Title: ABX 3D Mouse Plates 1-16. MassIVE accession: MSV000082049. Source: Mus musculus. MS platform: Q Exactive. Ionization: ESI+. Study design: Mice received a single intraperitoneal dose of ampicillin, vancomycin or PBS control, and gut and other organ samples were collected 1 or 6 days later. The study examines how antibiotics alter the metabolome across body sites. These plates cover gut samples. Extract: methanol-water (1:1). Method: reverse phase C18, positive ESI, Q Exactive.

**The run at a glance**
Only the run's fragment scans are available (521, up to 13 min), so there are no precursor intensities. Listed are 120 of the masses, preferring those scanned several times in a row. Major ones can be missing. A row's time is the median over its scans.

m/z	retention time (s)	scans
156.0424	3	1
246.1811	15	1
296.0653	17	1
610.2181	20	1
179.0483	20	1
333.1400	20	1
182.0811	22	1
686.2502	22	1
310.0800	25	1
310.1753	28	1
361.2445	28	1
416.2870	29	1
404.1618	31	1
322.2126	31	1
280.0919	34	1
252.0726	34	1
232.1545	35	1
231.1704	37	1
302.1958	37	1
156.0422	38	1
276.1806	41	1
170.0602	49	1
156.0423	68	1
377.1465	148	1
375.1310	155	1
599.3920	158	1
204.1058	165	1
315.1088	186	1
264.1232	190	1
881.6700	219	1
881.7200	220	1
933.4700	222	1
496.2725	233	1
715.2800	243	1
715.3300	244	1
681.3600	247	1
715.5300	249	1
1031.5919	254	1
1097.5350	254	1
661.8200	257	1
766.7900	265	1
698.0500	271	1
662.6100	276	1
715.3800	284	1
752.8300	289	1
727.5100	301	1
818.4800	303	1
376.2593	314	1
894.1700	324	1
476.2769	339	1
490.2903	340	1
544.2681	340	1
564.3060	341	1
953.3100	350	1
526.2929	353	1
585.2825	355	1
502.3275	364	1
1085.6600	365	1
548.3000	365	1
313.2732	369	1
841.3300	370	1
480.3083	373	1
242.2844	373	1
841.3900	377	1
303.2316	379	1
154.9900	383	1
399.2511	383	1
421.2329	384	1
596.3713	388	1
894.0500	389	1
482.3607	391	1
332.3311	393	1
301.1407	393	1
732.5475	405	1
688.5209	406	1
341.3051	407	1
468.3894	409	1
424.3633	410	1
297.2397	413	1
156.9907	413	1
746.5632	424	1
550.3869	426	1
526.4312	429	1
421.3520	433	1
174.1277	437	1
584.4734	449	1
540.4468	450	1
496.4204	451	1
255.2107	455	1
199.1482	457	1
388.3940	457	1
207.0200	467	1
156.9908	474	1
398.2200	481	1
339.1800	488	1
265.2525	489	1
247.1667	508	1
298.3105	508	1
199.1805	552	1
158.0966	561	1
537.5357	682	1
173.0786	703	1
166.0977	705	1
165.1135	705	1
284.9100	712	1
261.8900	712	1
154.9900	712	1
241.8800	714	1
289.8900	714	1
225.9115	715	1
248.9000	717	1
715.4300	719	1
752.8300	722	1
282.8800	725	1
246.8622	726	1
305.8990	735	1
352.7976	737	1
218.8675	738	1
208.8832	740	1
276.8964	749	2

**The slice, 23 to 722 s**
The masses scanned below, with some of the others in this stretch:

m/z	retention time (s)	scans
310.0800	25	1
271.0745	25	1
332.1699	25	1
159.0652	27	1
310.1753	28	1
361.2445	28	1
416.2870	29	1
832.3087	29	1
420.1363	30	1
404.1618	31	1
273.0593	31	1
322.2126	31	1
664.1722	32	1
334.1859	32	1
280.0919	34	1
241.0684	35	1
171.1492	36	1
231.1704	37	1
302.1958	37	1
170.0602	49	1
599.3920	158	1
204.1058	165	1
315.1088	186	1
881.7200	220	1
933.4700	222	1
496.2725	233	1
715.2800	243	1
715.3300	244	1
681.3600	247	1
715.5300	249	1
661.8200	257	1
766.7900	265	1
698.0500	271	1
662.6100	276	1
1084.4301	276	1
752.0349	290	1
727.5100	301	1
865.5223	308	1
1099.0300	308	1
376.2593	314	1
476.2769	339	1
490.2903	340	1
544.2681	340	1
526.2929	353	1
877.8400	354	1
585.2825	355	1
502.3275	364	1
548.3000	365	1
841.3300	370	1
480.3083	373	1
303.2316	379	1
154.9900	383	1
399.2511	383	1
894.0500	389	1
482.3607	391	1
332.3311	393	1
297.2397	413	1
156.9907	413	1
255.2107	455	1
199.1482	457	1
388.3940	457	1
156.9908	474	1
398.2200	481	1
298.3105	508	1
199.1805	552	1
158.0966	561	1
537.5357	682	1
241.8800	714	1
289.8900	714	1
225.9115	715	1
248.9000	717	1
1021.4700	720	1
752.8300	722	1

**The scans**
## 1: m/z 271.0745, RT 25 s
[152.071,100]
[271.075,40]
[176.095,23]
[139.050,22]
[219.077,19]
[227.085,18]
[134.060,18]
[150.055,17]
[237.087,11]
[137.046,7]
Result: [M+H]+ of C11H14N2O4S; best candidate, uncertain: Cc1ncc(CO)c(C2NC(C(=O)O)CS2)c1O. Estimated probability 0.53.
Peak formulas, by exact mass:
134.060: C8H8NO+
139.050: C6H7N2O2+
150.055: C8H8NO2+
152.071: C8H10NO2+
176.095: C10H12N2O+•
219.077: C11H11N2O3+
227.085: C10H15N2O2S+ (CO2 lost)
237.087: C11H13N2O4+ (H2S lost)
271.075: C11H15N2O4S+ (precursor)
Candidates for C11H14N2O4S [M+H]+, with the chance of each:
Cc1ncc(CO)c(C2NC(C(=O)O)CS2)c1O (0.53)
Cc1ncc(CO)c(C=NC(CS)C(=O)O)c1O (in silico) (0.07)
other (0.40)

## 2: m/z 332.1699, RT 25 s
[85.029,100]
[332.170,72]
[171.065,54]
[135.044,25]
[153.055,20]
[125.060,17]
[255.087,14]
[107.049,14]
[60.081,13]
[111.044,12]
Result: Tentatively the lipid CAR 8:2;O3 (C15H25NO7, [M+H]+). Estimated probability 0.51.
Peak formulas, by exact mass:
60.081: C3H10N+
85.029: C4H5O2+
107.049: C7H7O+
111.044: C6H7O2+
125.060: C7H9O2+
135.044: C8H7O2+
153.055: C8H9O3+
171.065: C8H11O4+
255.087: C12H15O6+
332.170: C15H26NO7+ (precursor)

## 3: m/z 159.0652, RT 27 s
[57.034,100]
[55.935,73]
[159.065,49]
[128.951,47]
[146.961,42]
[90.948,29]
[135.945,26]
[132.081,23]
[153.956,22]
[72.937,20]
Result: Low-mass fragments fit 57.034 C3H5O+.

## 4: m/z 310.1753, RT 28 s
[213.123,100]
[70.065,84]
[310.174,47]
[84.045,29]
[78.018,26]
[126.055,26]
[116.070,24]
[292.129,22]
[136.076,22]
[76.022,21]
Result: [M+H]+ of C15H23N3O4; probably Pro-Pro-Pro, O=C(O)C1CCCN1C(=O)C1CCCN1C(=O)C1CCCN1 or a near isomer. Estimated probability 0.74. Likely class: Polypeptides.
Peak formulas, by exact mass:
70.065: C4H8N+
78.018: CH4NO3+
84.045: C4H6NO+
116.070: C5H10NO2+
126.055: C6H8NO2+
136.076: C8H10NO+
213.123: C10H17N2O3+ (C5H7NO lost)
310.174: C15H24N3O4+ (precursor)

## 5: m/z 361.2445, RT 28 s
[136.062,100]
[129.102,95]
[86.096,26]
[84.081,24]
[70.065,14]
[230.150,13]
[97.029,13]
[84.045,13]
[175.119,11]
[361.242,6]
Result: C16H33N4O5+; most likely C16H32N4O5 as [M+H]+. No structure assigned. A better scan would help confirm this. Estimated probability 0.93.
Peak formulas, by exact mass:
70.065: C4H8N+
84.045: C4H6NO+
84.081: C5H10N+
86.096: C5H12N+
97.029: C5H5O2+
129.102: C6H13N2O+
175.119: C6H15N4O2+
230.150: C10H20N3O3+
361.242: C16H33N4O5+ (precursor)
Candidates for C16H32N4O5 [M+H]+, with the chance of each:
Thr-Lys-Leu, CC(C)CC(NC(=O)C(CCCCN)NC(=O)C(N)C(C)O)C(=O)O (0.24)
Thr-Lys-Ile, CCC(C)C(NC(=O)C(CCCCN)NC(=O)C(N)C(C)O)C(=O)O (0.05)
other (0.71)

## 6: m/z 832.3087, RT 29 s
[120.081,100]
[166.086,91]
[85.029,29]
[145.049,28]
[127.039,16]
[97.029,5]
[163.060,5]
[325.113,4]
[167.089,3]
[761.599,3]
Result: Ion formula probably C33H54NO23+. Estimated probability 0.59.
Peak formulas, by exact mass:
85.029: C4H5O2+
97.029: C5H5O2+
120.081: C8H10N+
127.039: C6H7O3+
145.049: C6H9O4+
163.060: C6H11O5+
166.086: C9H12NO2+

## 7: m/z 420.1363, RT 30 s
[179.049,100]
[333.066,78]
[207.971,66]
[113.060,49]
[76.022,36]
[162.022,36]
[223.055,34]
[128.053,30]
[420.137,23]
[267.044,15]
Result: Ion formula probably C17H23N3NaO8+. This ion alone may not settle the call.

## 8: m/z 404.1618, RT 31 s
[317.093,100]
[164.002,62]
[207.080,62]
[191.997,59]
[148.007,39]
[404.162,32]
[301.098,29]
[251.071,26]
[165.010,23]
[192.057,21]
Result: Tentative formulas, best first: C21H27NO5P+, score 0.72; C18H27N3NaO4S+, score 0.09. If right, neutral C21H26NO5P, [M+H]+. Assuming C21H27NO5P+: fragments: 317.093 C17H18O4P+, 301.098 C17H18O3P+, 207.080 C15H11O+.

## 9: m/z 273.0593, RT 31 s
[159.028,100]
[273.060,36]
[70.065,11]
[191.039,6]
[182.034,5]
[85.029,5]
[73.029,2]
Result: C10H10N4NaO4+; most likely C10H10N4O4 as [M+Na]+. No structure assigned. Estimated probability 0.78.
Peak formulas, by exact mass:
70.065: C4H8N+
85.029: C4H5O2+
159.028: C5H4N4NaO+
182.034: C8H5N3NaO+ (C2H5NO3 lost)
273.060: C10H10N4NaO4+ (precursor)
Candidates for C10H10N4O4 [M+Na]+, with the chance of each:
O=c1[nH]cnc2c1ncn2C1OC(CO)C2OC21 (0.09)
O=c1[nH]cnc2c1ncn2C1OC(CO)=CC1O (0.03)
other (0.88)

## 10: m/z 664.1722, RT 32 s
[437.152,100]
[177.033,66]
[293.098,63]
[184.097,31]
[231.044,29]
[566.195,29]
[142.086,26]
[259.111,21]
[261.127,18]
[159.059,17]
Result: Losses from the precursor: H3PO4 to 566.195. Low-mass fragments fit 142.086 C7H12NO2+.

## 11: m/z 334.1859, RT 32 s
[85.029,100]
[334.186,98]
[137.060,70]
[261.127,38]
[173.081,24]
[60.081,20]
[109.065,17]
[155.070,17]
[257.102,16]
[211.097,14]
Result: Probably CAR 8:1;O3, C15H27NO7, as [M+H]+. Estimated probability 0.85.
Peak formulas, by exact mass:
60.081: C3H10N+
85.029: C4H5O2+
109.065: C7H9O+
137.060: C8H9O2+
155.070: C8H11O3+
173.081: C8H13O4+
257.102: C12H17O6+
334.186: C15H28NO7+ (precursor)

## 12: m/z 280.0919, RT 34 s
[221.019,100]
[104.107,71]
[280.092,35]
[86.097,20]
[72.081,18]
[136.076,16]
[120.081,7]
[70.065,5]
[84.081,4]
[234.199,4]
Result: Likely Glycero-3-phosphocholine, C[N+](C)(C)CCOP(=O)([O-])OCC(O)CO (C8H20NO6P, [M+Na]+). Estimated probability 0.85.
Peak formulas, by exact mass:
70.065: C4H8N+
72.081: C4H10N+
86.097: C5H12N+
104.107: C5H14NO+ choline
120.081: C8H10N+
136.076: C8H10NO+
221.019: C5H11NaO6P+ (piece *CCOP(=O)([O-])OCC(O)CO)
280.092: C8H20NNaO6P+ (precursor)
Candidates for C8H20NO6P [M+Na]+, with the chance of each:
Glycero-3-phosphocholine, C[N+](C)(C)CCOP(=O)([O-])OCC(O)CO (0.85)
beta-glycerylphosphocholine, C[N+](C)(C)CCOP(=O)([O-])OC(CO)CO (0.04)
other (0.11)

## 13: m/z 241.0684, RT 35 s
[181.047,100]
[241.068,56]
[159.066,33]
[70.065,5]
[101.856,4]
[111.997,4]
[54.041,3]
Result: Likely triacetin, CC(=O)OCC(COC(C)=O)OC(C)=O (C9H14O6, [M+Na]+). Estimated probability 0.89.
Peak formulas, by exact mass:
159.066: C7H11O4+ (C2H3NaO2 lost)
181.047: C7H10NaO4+ (C2H4O2 lost)
241.068: C9H14NaO6+ (precursor)
Candidates for C9H14O6 [M+Na]+, with the chance of each:
triacetin, CC(=O)OCC(COC(C)=O)OC(C)=O (0.89)
other (0.11)

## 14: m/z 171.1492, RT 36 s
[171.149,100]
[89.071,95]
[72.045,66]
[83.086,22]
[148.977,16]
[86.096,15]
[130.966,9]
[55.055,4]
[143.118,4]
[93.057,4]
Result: C9H19N2O+; most likely C9H18N2O as [M+H]+. No structure assigned. Estimated probability 0.89.
Peak formulas, by exact mass:
55.055: C4H7+
72.045: C3H6NO+ (C6H13N lost)
83.086: C6H11+ (C3H8N2O lost)
86.096: C5H12N+ (C4H7NO lost)
89.071: C3H9N2O+ (C6H10 lost)
171.149: C9H19N2O+ (precursor)
Candidates for C9H18N2O [M+H]+, with the chance of each:
3-Cyclohexyl-1,1-dimethylurea, CN(C)C(=O)NC1CCCCC1 (0.28)
other (0.72)

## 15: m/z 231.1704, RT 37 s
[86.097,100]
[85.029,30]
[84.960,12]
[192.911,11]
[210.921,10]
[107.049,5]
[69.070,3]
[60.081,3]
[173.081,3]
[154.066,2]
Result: Ion formula probably C11H23N2O3+. Estimated probability 0.69.
Peak formulas, by exact mass:
85.029: C4H5O2+
86.097: C5H12N+
107.049: C7H7O+
Candidates for C11H22N2O3 [M+H]+, with the chance of each:
Leucylvaline, CC(C)CC(N)C(=O)NC(C(=O)O)C(C)C (0.09)
H-Ile-Val-OH, CCC(C)C(N)C(=O)NC(C(=O)O)C(C)C (0.09)
other (0.82)

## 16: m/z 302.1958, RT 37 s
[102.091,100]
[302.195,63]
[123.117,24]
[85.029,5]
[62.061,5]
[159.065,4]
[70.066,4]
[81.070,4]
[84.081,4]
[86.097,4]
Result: [M+H]+ of C15H27NO5; best candidate, uncertain: CC1(C)CC(OC(=O)CCC(=O)O)CC(C)(C)N1CCO. Estimated probability 0.64.
Peak formulas, by exact mass:
62.061: C2H8NO+
70.066: C4H8N+
81.070: C6H9+
85.029: C4H5O2+
102.091: C5H12NO+
123.117: C9H15+
159.065: C7H11O4+
302.195: C15H28NO5+ (precursor)
Candidates for C15H27NO5 [M+H]+, with the chance of each:
CC1(C)CC(OC(=O)CCC(=O)O)CC(C)(C)N1CCO (0.64)
CC1(C)CC(O)CC(C)(C)N1CCOC(=O)CCC(=O)O (0.05)
CCON1C(C)(C)CC(OC(=O)CCC(=O)O)CC1(C)C (0.04)
CC(O)N1C(C)(C)CC(OC(=O)CCC(=O)O)CC1(C)C (0.03)
other (0.24)

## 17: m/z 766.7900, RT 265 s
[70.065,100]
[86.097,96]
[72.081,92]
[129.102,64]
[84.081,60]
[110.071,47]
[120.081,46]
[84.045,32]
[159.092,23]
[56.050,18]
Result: Low-mass fragments fit 159.092 C10H11N2+, 129.102 C6H13N2O+, 120.081 C8H10N+, 110.071 C5H8N3+, 86.097 C5H12N+, 84.081 C5H10N+, 84.045 C4H6NO+, 72.081 C4H10N+, 70.065 C4H8N+, 56.050 C3H6N+.

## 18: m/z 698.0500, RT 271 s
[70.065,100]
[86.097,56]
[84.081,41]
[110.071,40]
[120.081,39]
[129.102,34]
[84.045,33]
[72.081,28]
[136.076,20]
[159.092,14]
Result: Low-mass fragments fit 159.092 C10H11N2+, 136.076 C8H10NO+, 129.102 C6H13N2O+, 120.081 C8H10N+, 110.071 C5H8N3+, 86.097 C5H12N+, 84.081 C5H10N+, 84.045 C4H6NO+, 72.081 C4H10N+, 70.065 C4H8N+.

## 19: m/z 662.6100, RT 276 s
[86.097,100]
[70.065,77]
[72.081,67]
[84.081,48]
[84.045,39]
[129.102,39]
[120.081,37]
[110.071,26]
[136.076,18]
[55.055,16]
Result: Low-mass fragments fit 136.076 C8H10NO+, 129.102 C6H13N2O+, 120.081 C8H10N+, 110.071 C5H8N3+, 86.097 C5H12N+, 84.081 C5H10N+, 84.045 C4H6NO+, 72.081 C4H10N+, 70.065 C4H8N+, 55.055 C4H7+.

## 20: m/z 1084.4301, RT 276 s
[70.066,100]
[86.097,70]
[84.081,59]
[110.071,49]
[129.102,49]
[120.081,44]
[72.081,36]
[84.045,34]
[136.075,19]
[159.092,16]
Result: Low-mass fragments fit 159.092 C10H11N2+, 129.102 C6H13N2O+, 120.081 C8H10N+, 110.071 C5H8N3+, 86.097 C5H12N+, 84.081 C5H10N+, 84.045 C4H6NO+, 72.081 C4H10N+, 70.066 C4H8N+.

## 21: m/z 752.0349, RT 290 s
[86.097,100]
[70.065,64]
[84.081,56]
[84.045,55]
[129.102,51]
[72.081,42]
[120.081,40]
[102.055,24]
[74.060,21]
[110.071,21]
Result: Low-mass fragments fit 120.081 C8H10N+, 110.071 C5H8N3+, 102.055 C4H8NO2+, 86.097 C5H12N+, 84.081 C5H10N+, 84.045 C4H6NO+, 74.060 C3H8NO+, 72.081 C4H10N+, 70.065 C4H8N+.

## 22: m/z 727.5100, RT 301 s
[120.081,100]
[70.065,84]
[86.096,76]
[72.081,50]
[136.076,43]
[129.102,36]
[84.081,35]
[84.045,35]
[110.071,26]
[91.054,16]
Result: Low-mass fragments fit 136.076 C8H10NO+, 129.102 C6H13N2O+, 120.081 C8H10N+, 110.071 C5H8N3+, 91.054 C7H7+, 86.096 C5H12N+, 84.081 C5H10N+, 84.045 C4H6NO+, 72.081 C4H10N+, 70.065 C4H8N+. Tentative formulas, best first: C39H71N2O10+, score 0.37.

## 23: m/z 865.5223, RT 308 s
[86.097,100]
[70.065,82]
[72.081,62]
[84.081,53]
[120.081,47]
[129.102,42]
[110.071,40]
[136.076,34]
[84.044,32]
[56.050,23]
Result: Low-mass fragments fit 136.076 C8H10NO+, 129.102 C6H13N2O+, 120.081 C8H10N+, 110.071 C5H8N3+, 86.097 C5H12N+, 84.081 C5H10N+, 84.044 C4H6NO+, 72.081 C4H10N+, 70.065 C4H8N+, 56.050 C3H6N+.

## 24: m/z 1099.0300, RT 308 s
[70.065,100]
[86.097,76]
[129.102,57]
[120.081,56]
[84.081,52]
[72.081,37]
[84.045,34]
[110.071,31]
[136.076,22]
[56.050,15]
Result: Low-mass fragments fit 136.076 C8H10NO+, 129.102 C6H13N2O+, 120.081 C8H10N+, 110.071 C5H8N3+, 86.097 C5H12N+, 84.081 C5H10N+, 84.045 C4H6NO+, 72.081 C4H10N+, 70.065 C4H8N+, 56.050 C3H6N+.

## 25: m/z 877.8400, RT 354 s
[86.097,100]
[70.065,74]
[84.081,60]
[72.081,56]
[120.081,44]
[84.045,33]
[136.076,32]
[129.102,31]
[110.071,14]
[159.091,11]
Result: Low-mass fragments fit 159.091 C10H11N2+, 136.076 C8H10NO+, 129.102 C6H13N2O+, 120.081 C8H10N+, 110.071 C5H8N3+, 86.097 C5H12N+, 84.081 C5H10N+, 84.045 C4H6NO+, 72.081 C4H10N+, 70.065 C4H8N+.

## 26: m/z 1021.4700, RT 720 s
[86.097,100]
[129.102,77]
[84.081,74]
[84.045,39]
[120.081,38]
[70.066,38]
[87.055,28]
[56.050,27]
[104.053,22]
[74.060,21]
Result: Low-mass fragments fit 120.081 C8H10N+, 87.055 C3H7N2O+, 86.097 C5H12N+, 84.081 C5H10N+, 84.045 C4H6NO+, 74.060 C3H8NO+, 70.066 C4H8N+, 56.050 C3H6N+.

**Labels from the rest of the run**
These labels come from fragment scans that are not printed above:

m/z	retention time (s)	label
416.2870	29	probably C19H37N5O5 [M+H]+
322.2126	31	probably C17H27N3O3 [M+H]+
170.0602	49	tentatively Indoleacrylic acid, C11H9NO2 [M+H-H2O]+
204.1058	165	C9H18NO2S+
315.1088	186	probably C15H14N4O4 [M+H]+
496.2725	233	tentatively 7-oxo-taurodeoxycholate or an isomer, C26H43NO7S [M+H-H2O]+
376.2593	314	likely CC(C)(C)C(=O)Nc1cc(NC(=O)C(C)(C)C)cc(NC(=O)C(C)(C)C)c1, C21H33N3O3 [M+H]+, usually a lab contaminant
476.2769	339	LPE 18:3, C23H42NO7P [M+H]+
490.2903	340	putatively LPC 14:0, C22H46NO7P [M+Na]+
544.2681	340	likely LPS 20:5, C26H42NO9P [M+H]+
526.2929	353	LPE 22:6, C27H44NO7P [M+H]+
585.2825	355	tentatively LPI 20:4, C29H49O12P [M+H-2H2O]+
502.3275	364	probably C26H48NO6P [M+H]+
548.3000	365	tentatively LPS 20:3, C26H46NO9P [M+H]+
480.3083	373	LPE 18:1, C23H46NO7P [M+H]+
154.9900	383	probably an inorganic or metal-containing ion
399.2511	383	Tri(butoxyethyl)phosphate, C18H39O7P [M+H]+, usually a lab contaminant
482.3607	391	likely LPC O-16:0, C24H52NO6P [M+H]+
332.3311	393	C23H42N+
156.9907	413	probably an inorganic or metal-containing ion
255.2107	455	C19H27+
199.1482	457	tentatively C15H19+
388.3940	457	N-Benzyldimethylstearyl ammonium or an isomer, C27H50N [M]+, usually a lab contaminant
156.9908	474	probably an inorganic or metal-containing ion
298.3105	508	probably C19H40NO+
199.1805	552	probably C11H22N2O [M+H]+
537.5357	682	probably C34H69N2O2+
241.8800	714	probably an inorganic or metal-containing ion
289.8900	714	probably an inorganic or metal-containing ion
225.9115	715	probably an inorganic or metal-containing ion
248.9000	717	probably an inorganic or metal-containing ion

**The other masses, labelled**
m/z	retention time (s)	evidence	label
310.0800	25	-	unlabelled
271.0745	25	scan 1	tentatively Cc1ncc(CO)c(C2NC(C(=O)O)CS2)c1O, C11H14N2O4S [M+H]+
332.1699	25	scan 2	tentatively CAR 8:2;O3, C15H25NO7 [M+H]+
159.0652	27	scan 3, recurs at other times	unlabelled (perhaps background, or a peak's tail)
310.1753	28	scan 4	likely Pro-Pro-Pro or an isomer, C15H23N3O4 [M+H]+
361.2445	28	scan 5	probably C16H32N4O5 [M+H]+
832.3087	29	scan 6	tentatively C33H54NO23+
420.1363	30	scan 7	tentatively C17H23N3NaO8+
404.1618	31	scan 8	unlabelled
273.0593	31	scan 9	probably C10H10N4O4 [M+Na]+
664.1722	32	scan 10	unlabelled
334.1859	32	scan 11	likely CAR 8:1;O3, C15H27NO7 [M+H]+
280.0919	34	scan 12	likely Glycero-3-phosphocholine, C8H20NO6P [M+Na]+
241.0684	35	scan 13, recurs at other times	likely triacetin, C9H14O6 [M+Na]+ (perhaps background, or a peak's tail)
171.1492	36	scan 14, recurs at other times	probably C9H18N2O [M+H]+ (perhaps background, or a peak's tail)
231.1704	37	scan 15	tentatively C11H23N2O3+
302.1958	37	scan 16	tentatively CC1(C)CC(OC(=O)CCC(=O)O)CC(C)(C)N1CCO, C15H27NO5 [M+H]+, usually a lab contaminant
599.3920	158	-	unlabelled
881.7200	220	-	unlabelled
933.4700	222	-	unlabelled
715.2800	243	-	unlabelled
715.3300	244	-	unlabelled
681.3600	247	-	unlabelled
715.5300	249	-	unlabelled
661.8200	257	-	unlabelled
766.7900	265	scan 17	unlabelled
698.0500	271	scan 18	unlabelled
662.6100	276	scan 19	unlabelled
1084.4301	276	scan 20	unlabelled
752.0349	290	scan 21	unlabelled
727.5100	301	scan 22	unlabelled
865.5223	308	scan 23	unlabelled
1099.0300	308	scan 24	unlabelled
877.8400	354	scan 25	unlabelled
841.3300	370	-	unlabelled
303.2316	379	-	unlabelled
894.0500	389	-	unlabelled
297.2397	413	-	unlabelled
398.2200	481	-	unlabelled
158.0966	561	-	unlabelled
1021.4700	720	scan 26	unlabelled
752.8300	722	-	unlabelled